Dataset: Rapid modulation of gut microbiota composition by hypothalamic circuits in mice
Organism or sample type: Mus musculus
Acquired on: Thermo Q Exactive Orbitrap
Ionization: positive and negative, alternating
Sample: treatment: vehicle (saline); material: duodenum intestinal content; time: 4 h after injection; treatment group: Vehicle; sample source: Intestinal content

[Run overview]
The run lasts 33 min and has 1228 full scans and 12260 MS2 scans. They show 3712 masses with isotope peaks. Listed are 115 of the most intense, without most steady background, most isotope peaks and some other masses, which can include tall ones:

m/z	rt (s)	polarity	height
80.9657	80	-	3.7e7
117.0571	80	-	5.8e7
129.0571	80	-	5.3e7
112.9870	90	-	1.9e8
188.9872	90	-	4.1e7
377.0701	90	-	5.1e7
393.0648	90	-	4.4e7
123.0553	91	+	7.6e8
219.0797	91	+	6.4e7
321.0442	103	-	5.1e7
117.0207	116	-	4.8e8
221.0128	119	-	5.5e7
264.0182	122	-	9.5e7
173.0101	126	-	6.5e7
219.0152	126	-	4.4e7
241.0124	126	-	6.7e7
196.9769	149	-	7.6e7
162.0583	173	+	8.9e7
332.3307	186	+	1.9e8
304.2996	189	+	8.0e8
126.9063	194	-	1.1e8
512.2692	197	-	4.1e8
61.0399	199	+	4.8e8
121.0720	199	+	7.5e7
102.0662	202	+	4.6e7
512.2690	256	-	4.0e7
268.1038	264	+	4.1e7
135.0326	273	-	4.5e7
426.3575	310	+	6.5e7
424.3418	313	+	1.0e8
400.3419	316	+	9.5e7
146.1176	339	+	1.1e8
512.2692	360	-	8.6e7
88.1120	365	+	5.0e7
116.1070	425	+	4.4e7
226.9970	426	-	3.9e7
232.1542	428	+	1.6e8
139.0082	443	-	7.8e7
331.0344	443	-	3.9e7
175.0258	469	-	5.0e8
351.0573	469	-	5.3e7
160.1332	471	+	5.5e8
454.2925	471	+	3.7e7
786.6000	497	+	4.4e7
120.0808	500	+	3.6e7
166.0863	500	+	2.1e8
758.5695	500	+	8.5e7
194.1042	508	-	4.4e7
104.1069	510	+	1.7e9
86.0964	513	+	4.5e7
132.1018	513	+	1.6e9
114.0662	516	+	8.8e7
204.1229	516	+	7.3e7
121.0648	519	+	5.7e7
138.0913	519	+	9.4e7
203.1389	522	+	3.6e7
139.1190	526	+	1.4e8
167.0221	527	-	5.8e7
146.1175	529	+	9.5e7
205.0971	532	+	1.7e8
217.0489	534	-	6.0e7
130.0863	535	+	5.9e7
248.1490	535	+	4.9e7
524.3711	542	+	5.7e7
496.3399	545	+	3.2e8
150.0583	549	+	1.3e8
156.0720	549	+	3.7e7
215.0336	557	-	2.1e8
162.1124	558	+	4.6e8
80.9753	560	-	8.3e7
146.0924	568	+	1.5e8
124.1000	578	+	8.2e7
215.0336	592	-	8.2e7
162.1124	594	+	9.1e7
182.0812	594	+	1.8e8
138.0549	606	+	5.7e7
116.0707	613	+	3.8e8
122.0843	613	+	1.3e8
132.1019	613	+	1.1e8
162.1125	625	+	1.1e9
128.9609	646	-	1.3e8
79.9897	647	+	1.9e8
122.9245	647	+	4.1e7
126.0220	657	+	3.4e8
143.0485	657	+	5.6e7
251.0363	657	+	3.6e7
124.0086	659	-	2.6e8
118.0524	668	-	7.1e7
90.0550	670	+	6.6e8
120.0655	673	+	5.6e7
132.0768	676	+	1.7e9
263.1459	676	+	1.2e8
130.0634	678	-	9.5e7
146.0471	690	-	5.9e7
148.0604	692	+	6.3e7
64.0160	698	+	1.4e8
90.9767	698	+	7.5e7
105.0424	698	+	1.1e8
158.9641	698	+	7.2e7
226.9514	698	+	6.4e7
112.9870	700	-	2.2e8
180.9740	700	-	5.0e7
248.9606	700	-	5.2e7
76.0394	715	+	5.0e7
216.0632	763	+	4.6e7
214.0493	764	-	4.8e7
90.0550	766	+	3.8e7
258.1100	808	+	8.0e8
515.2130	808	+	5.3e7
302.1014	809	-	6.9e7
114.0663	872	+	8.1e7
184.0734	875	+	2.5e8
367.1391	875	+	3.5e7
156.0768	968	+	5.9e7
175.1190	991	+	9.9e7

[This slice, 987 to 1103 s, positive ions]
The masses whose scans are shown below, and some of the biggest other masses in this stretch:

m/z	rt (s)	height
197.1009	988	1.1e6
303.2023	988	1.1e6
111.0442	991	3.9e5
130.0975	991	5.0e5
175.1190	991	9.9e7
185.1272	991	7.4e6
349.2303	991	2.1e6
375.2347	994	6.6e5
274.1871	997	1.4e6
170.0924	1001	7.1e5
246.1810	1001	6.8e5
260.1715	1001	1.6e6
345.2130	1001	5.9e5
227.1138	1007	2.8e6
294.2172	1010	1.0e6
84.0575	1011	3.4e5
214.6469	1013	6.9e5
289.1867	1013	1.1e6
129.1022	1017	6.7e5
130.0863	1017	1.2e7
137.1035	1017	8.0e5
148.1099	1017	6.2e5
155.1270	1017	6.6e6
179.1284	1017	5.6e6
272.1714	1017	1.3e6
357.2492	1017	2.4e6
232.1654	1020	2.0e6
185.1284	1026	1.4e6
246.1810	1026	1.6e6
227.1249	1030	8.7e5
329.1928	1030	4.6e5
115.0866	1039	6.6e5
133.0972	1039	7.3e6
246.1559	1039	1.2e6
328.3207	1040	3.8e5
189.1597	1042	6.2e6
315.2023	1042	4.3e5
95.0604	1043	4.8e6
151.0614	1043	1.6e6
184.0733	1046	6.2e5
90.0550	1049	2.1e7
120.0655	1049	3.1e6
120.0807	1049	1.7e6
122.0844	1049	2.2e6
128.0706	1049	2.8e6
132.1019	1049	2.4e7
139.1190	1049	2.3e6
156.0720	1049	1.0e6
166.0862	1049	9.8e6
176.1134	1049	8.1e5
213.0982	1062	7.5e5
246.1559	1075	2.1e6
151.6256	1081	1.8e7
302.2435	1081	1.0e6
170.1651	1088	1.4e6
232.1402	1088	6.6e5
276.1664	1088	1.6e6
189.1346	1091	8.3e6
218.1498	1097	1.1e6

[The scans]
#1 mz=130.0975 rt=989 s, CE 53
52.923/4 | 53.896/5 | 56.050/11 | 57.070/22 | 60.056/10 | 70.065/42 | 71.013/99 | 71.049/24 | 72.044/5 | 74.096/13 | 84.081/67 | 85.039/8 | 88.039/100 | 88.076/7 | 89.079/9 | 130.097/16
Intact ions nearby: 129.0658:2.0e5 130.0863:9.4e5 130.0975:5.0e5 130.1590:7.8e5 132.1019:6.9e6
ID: Ion formula probably C5H12N3O+. The spectrum may be mixed.

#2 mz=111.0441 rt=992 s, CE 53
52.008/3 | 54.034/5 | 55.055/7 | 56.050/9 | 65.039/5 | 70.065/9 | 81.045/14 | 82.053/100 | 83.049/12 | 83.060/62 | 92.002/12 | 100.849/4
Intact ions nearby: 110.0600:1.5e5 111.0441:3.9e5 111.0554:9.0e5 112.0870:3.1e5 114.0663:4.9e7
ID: Ion formula C6H7O2+; adduct and structure open. Another ion of the same compound would help confirm this. Much of the strong signal is not assigned to this ion. The spectrum may be mixed.

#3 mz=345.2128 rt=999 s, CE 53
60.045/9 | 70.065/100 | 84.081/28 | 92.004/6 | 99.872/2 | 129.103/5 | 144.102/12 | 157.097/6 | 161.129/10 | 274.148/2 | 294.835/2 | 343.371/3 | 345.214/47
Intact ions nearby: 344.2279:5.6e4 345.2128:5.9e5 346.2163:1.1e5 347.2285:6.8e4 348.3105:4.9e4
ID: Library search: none. Ranked ion formulas (unconfirmed): C15H29N4O5+ 0.74. The first would be C15H28N4O5 as [M+H]+. Assuming C15H29N4O5+: peaks explained: 161.129 C7H17N2O2+, 157.097 C7H13N2O2+, 144.102 C7H14NO2+, 129.103 C6H13N2O+, 84.081 C5H10N+, 70.065 C4H8N+, 60.045 C2H6NO+.

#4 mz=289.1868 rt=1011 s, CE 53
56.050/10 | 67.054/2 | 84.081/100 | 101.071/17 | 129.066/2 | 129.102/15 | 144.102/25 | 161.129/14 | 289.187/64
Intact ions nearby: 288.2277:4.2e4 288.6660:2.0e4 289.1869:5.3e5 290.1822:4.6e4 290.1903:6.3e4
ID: Ion C12H25N4O4+, likely [M+H]+ of C12H24N4O4; structure open. Confidence 0.77.
Annotated peaks: 56.050 C3H6N+; 84.081 C5H10N+; 101.071 C4H9N2O+; 129.102 C6H13N2O+; 144.102 C7H14NO2+; 161.129 C7H17N2O2+; 289.187 C12H25N4O4+ precursor

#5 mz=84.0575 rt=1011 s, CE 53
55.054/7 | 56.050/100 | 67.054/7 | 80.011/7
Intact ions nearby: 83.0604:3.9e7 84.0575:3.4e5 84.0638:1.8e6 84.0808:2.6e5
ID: Ion C3H6N3+, likely [M+H]+ of C3H5N3; structure open. The spectrum may be mixed.

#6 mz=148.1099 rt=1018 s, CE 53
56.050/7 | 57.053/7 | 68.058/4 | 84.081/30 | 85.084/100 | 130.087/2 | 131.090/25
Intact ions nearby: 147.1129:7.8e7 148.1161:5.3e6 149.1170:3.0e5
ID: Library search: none. No confident formula. By mass alone: 84.081 C5H10N+, 56.050 C3H6N+. Possible markers: 84.081 (lysine or pipecolate immonium). The spectrum may be mixed.

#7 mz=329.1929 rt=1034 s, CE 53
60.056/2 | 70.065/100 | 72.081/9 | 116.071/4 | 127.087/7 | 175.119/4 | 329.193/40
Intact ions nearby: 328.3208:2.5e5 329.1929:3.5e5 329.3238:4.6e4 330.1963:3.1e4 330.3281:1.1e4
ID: [M+H]+ of C13H24N6O4; a weak lead is H-Gly-Pro-Arg-OH, NCC(=O)N1CCCC1C(=O)NC(CCCN=C(N)N)C(=O)O or something close to it. Confidence 0.51. Likely class: Polypeptides.
Annotated peaks: 70.065 C4H8N+; 72.081 C4H10N+; 127.087 C6H11N2O+; 329.193 C13H25N6O4+ precursor
Possible structures for C13H24N6O4 [M+H]+ (probability): H-Gly-Pro-Arg-OH, NCC(=O)N1CCCC1C(=O)NC(CCCN=C(N)N)C(=O)O (0.39); other (0.61)

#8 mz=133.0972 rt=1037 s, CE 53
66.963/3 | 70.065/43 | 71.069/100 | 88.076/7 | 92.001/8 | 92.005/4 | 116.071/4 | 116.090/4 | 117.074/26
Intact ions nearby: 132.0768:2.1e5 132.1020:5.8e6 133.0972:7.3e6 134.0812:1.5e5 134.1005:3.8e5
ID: Ion C5H13N2O2+, likely [M+H]+ of C5H12N2O2; structure open. Much of the strong signal is not assigned to this ion.

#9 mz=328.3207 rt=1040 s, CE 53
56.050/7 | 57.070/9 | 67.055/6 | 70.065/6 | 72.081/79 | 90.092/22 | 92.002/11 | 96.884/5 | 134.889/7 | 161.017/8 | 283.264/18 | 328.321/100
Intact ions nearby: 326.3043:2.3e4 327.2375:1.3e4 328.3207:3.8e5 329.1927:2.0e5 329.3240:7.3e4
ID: Ion C20H42NO2+, likely [M+H]+ of C20H41NO2; structure open. Confidence 0.96.
Annotated peaks: 56.050 C3H6N+; 57.070 C4H9+; 67.055 C5H7+; 70.065 C4H8N+; 72.081 C4H10N+; 90.092 C4H12NO+; 283.264 C18H35O2+ (C2H7N lost); 328.321 C20H42NO2+ precursor
Possible structures for C20H41NO2 [M+H]+ (probability): 2-(dimethylamino)ethyl hexadecanoate, CCCCCCCCCCCCCCCC(=O)OCCN(C)C (0.16); 1-(dimethylamino)ethyl hexadecanoate, CCCCCCCCCCCCCCCC(=O)OC(C)N(C)C (0.09); other (0.75)

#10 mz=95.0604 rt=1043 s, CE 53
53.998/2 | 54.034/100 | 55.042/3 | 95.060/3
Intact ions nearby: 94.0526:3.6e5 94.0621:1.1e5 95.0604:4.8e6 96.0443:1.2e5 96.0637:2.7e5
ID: Ion formula C5H7N2+; adduct and structure open. Confidence 1.00.
Annotated peaks: 54.034 C3H4N+ (C2H3N lost); 95.060 C5H7N2+ precursor

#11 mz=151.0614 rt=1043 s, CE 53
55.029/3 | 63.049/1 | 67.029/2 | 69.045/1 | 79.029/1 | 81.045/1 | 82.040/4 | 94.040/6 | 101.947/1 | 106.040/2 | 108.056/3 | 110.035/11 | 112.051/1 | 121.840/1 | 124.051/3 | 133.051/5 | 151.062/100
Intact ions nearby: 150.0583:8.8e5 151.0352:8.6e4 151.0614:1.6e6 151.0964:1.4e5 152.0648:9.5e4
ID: Level 3: related to the [M+H]+ ion of Hypoxanthine, O=c1[nH]cnc2[nH]cnc12, with +CH2 (+14.0157 Da). Ion C6H7N4O+, neutral C6H6N4O. The formula is firmer than the structure.
Annotated peaks: 55.029 C2H3N2+ (C4H4N2O lost); 67.029 C3H3N2+ (C3H4N2O lost); 69.045 C3H5N2+ (C3H2N2O lost); 79.029 C4H3N2+ (C2H4N2O lost); 81.045 C4H5N2+ (C2H2N2O lost); 82.040 C3H4N3+ (C3H3NO lost); 94.040 C4H4N3+ (C2H3NO lost); 106.040 C5H4N3+ (CH3NO lost); 108.056 C5H6N3+ (HNCO lost); 110.035 C4H4N3O+ (C2H3N lost); 124.051 C5H6N3O+ (HCN lost); 133.051 C6H5N4+ (H2O lost); 151.062 C6H7N4O+ precursor

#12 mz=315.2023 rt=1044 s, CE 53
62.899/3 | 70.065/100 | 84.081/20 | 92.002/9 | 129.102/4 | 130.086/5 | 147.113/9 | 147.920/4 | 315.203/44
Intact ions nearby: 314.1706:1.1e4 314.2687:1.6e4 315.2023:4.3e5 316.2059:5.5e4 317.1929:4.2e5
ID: Ion C14H27N4O4+, likely [M+H]+ of C14H26N4O4; structure open. Confidence 0.97. Likely class: Polypeptides.
Annotated peaks: 70.065 C4H8N+; 84.081 C5H10N+; 129.102 C6H13N2O+; 130.086 C6H12NO2+; 147.113 C6H15N2O2+; 315.203 C14H27N4O4+ precursor
Possible structures for C14H26N4O4 [M+H]+ (probability): prolylalanyllysine, CC(NC(=O)C1CCCN1)C(=O)NC(CCCCN)C(=O)O (0.14); other (0.86)

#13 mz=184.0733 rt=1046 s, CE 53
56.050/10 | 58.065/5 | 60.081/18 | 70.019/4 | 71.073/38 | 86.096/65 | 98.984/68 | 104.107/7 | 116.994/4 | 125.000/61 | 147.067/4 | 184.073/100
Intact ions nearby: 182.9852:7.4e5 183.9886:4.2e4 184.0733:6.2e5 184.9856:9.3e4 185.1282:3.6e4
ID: Ion formula C5H15NO4P+; adduct and structure open. Confidence 1.00.
Annotated peaks: 56.050 C3H6N+; 58.065 C3H8N+; 60.081 C3H10N+; 86.096 C5H12N+ (H3PO4 lost); 98.984 H4O4P+ (C5H11N lost); 104.107 C5H14NO+ (HPO3 lost); 125.000 C2H6O4P+ (C3H9N lost); 184.073 C5H15NO4P+ precursor

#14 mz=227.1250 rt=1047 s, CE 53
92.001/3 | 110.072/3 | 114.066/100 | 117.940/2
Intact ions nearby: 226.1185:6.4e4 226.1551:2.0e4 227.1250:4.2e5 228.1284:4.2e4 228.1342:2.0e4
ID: Ion formula C8H15N6O2+; adduct and structure open. Confidence 0.99.
Annotated peaks: 114.066 C4H8N3O+

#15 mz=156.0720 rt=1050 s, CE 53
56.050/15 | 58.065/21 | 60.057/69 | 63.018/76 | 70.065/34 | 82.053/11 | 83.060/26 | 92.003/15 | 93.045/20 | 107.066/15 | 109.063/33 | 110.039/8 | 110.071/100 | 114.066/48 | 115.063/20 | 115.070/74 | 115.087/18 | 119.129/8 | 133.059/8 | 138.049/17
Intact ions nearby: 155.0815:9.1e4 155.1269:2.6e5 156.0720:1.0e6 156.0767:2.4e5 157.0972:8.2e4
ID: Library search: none. No confident formula. By mass alone: 83.060 C4H7N2+.

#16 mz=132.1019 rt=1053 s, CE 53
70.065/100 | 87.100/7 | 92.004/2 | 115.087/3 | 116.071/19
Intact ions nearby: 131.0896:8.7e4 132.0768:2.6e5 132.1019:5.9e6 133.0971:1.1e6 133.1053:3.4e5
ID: Ion C6H14NO2+, likely [M+H]+ of C6H13NO2; structure open. Confidence 0.79.
Annotated peaks: 70.065 C4H8N+ (C2H6O2 lost); 116.071 C5H10NO2+ (CH4 lost)
Possible structures for C6H13NO2 [M+H]+ (probability): Leucine, CC(C)CC(N)C(=O)O (0.21); Isoleucine, CCC(C)C(N)C(=O)O (0.03); other (0.76)

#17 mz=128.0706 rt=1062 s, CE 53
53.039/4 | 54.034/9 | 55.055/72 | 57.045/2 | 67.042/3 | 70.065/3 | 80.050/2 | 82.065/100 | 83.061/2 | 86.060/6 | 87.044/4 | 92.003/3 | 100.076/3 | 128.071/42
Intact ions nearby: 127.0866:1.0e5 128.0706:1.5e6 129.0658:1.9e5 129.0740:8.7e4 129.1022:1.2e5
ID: Ion formula C6H10NO2+; adduct and structure open. Confidence 1.00.
Annotated peaks: 54.034 C3H4N+ (C3H6O2 lost); 55.055 C4H7+ (C2H3NO2 lost); 82.065 C5H8N+ (CH2O2 lost); 86.060 C4H8NO+ (C2H2O lost); 87.044 C4H7O2+ (C2H3N lost); 128.071 C6H10NO2+ precursor

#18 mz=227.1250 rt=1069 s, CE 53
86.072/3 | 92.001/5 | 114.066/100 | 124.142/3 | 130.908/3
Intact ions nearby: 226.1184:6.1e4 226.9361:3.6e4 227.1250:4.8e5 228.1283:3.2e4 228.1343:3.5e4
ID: Ion formula C8H15N6O2+; adduct and structure open. Confidence 0.98.
Annotated peaks: 114.066 C4H8N3O+

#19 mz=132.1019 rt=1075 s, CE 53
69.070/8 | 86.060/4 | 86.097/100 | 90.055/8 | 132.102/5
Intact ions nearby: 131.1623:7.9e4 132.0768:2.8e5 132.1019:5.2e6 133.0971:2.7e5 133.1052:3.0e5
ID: Ion C6H14NO2+, likely [M+H]+ of C6H13NO2; structure open. Confidence 0.96. Likely class: Carboxylic acids and derivatives.
Annotated peaks: 69.070 C5H9+ (CH5NO2 lost); 86.097 C5H12N+ (CH2O2 lost); 90.055 C3H8NO2+ (C3H6 lost); 132.102 C6H14NO2+ precursor
Possible structures for C6H13NO2 [M+H]+ (probability): Leucine, CC(C)CC(N)C(=O)O (0.27); Isoleucine, CCC(C)C(N)C(=O)O (0.06); other (0.67)

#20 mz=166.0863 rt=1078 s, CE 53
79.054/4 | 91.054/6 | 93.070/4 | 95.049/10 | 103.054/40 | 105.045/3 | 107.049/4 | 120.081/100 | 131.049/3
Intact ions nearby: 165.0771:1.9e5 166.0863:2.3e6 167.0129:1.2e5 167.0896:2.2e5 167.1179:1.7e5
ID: C9H11NO2, seen as [M+H]+. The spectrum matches Phenylalanine, C(N)(Cc1ccccc1)C(=O)O (MSI level 2). Belongs to Carboxylic acids and derivatives.
Annotated peaks: 79.054 C6H7+ (*c1ccccc1); 91.054 C7H7+ benzyl/tropylium; 93.070 C7H9+ (*Cc1ccccc1); 95.049 C6H7O+ (C3H5NO lost); 103.054 C8H7+ (CH5NO2 lost); 107.049 C7H7O+ (C2H5NO lost); 120.081 C8H10N+ phenylalanine immonium

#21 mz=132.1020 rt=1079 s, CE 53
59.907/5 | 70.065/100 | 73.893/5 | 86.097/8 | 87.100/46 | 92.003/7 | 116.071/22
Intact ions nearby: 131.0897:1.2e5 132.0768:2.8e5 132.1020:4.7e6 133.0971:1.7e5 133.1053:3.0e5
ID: Ion C6H14NO2+, likely [M+H]+ of C6H13NO2; structure open. Confidence 0.98. Likely class: Carboxylic acids and derivatives.
Annotated peaks: 70.065 C4H8N+ (C2H6O2 lost); 86.097 C5H12N+ (CH2O2 lost); 116.071 C5H10NO2+ (CH4 lost)
Possible structures for C6H13NO2 [M+H]+ (probability): Leucine, CC(C)CC(N)C(=O)O (0.27); Isoleucine, CCC(C)C(N)C(=O)O (0.05); other (0.68)

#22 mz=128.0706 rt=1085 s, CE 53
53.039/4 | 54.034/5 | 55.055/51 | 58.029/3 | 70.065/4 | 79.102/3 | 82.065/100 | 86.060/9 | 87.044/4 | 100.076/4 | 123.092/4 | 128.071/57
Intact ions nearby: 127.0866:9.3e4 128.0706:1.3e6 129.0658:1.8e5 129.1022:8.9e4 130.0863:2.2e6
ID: Ion formula C6H10NO2+; adduct and structure open. Confidence 1.00.
Annotated peaks: 53.039 C4H5+ (C2H5NO2 lost); 54.034 C3H4N+ (C3H6O2 lost); 55.055 C4H7+ (C2H3NO2 lost); 70.065 C4H8N+ (C2H2O2 lost); 82.065 C5H8N+ (CH2O2 lost); 86.060 C4H8NO+ (C2H2O lost); 100.076 C5H10NO+ (CO lost); 128.071 C6H10NO2+ precursor

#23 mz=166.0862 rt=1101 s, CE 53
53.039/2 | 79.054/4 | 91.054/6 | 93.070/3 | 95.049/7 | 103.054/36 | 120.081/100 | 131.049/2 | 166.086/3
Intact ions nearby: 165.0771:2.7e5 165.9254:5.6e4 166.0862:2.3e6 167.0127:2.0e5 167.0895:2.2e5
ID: [M+H]+, C9H11NO2, NC(Cc1ccccc1)C(=O)O, Phenylalanine [level 2] No standard was run, so an isomer is possible.
Annotated peaks: 53.039 C4H5+; 79.054 C6H7+ (*c1ccccc1); 91.054 C7H7+ benzyl/tropylium; 93.070 C7H9+ (*Cc1ccccc1); 95.049 C6H7O+ (C3H5NO lost); 103.054 C8H7+ (CH5NO2 lost); 120.081 C8H10N+ phenylalanine immonium; 166.086 C9H12NO2+ precursor

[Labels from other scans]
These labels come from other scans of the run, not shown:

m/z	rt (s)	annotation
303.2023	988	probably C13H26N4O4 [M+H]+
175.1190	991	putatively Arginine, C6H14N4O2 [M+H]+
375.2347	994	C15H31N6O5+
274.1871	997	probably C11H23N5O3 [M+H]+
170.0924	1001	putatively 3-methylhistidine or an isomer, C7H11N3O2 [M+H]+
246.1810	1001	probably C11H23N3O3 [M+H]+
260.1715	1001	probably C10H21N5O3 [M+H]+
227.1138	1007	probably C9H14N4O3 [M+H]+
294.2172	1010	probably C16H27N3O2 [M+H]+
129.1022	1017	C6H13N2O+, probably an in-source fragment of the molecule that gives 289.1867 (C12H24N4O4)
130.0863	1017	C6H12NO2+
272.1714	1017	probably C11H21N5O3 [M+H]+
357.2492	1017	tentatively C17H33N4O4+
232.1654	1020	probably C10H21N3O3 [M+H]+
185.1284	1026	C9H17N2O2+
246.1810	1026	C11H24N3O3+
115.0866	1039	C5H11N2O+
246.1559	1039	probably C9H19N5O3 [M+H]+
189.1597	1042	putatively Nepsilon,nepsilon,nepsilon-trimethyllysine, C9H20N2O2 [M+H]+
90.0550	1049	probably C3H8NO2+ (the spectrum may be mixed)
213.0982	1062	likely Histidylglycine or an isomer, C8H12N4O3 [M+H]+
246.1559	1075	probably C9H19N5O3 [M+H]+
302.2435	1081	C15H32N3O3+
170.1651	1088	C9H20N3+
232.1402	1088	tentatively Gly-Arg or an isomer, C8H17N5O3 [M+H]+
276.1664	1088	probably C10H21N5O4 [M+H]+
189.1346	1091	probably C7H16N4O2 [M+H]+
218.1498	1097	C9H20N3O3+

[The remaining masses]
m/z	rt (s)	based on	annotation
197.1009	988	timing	probably [M+Na]+ of the molecule that gives 175.1190 (putatively Arginine)
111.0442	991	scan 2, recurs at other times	probably C6H7O2+ (the spectrum may be mixed) (perhaps background, or a peak's tail)
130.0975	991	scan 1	tentatively C5H12N3O+ (the spectrum may be mixed)
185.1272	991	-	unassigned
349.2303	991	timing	probably [2M+H]+ of the molecule that gives 175.1190 (putatively Arginine)
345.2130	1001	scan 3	unassigned
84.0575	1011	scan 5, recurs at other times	probably C3H5N3 [M+H]+ (the spectrum may be mixed) (perhaps background, or a peak's tail)
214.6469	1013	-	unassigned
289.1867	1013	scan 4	probably C12H24N4O4 [M+H]+
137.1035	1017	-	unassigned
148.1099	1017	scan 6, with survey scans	probably an isotope peak of 147.1129
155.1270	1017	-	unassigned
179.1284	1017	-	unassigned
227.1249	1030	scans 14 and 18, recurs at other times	C8H15N6O2+ (perhaps background, or a peak's tail)
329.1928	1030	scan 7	tentatively H-Gly-Pro-Arg-OH or an isomer, C13H24N6O4 [M+H]+
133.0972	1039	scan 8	probably C5H12N2O2 [M+H]+ (the spectrum may be mixed)
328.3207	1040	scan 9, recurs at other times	probably C20H41NO2 [M+H]+ (perhaps background, or a peak's tail)
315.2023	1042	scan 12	probably C14H26N4O4 [M+H]+
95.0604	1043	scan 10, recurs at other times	C5H7N2+ (perhaps background, or a peak's tail)
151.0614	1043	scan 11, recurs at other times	probably C6H6N4O [M+H]+ (perhaps background, or a peak's tail)
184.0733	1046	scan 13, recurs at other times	C5H15NO4P+ (perhaps background, or a peak's tail)
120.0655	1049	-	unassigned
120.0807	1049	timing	probably an in-source fragment of the molecule that gives 166.0862 (putatively Phenylalanine)
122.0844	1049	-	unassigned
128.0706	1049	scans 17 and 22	C6H10NO2+
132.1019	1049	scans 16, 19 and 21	probably C6H13NO2 [M+H]+
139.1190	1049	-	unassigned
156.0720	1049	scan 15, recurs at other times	unassigned (perhaps background, or a peak's tail)
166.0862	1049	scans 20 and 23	putatively Phenylalanine, C9H11NO2 [M+H]+
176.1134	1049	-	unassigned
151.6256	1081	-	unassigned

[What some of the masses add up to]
- At 991 s, 3 masses probably come from one molecule, putatively Arginine (C6H14N4O2): 175.1190 [M+H]+, 197.1009 [M+Na]+ and 349.2303 [2M+H]+.
- At 1013 s, 2 masses probably come from one molecule, C12H24N4O4: 289.1867 [M+H]+ and 129.1022 fragment.
- At 1049 s, 2 masses probably come from one molecule, putatively Phenylalanine (C9H11NO2): 166.0862 [M+H]+ and 120.0807 fragment.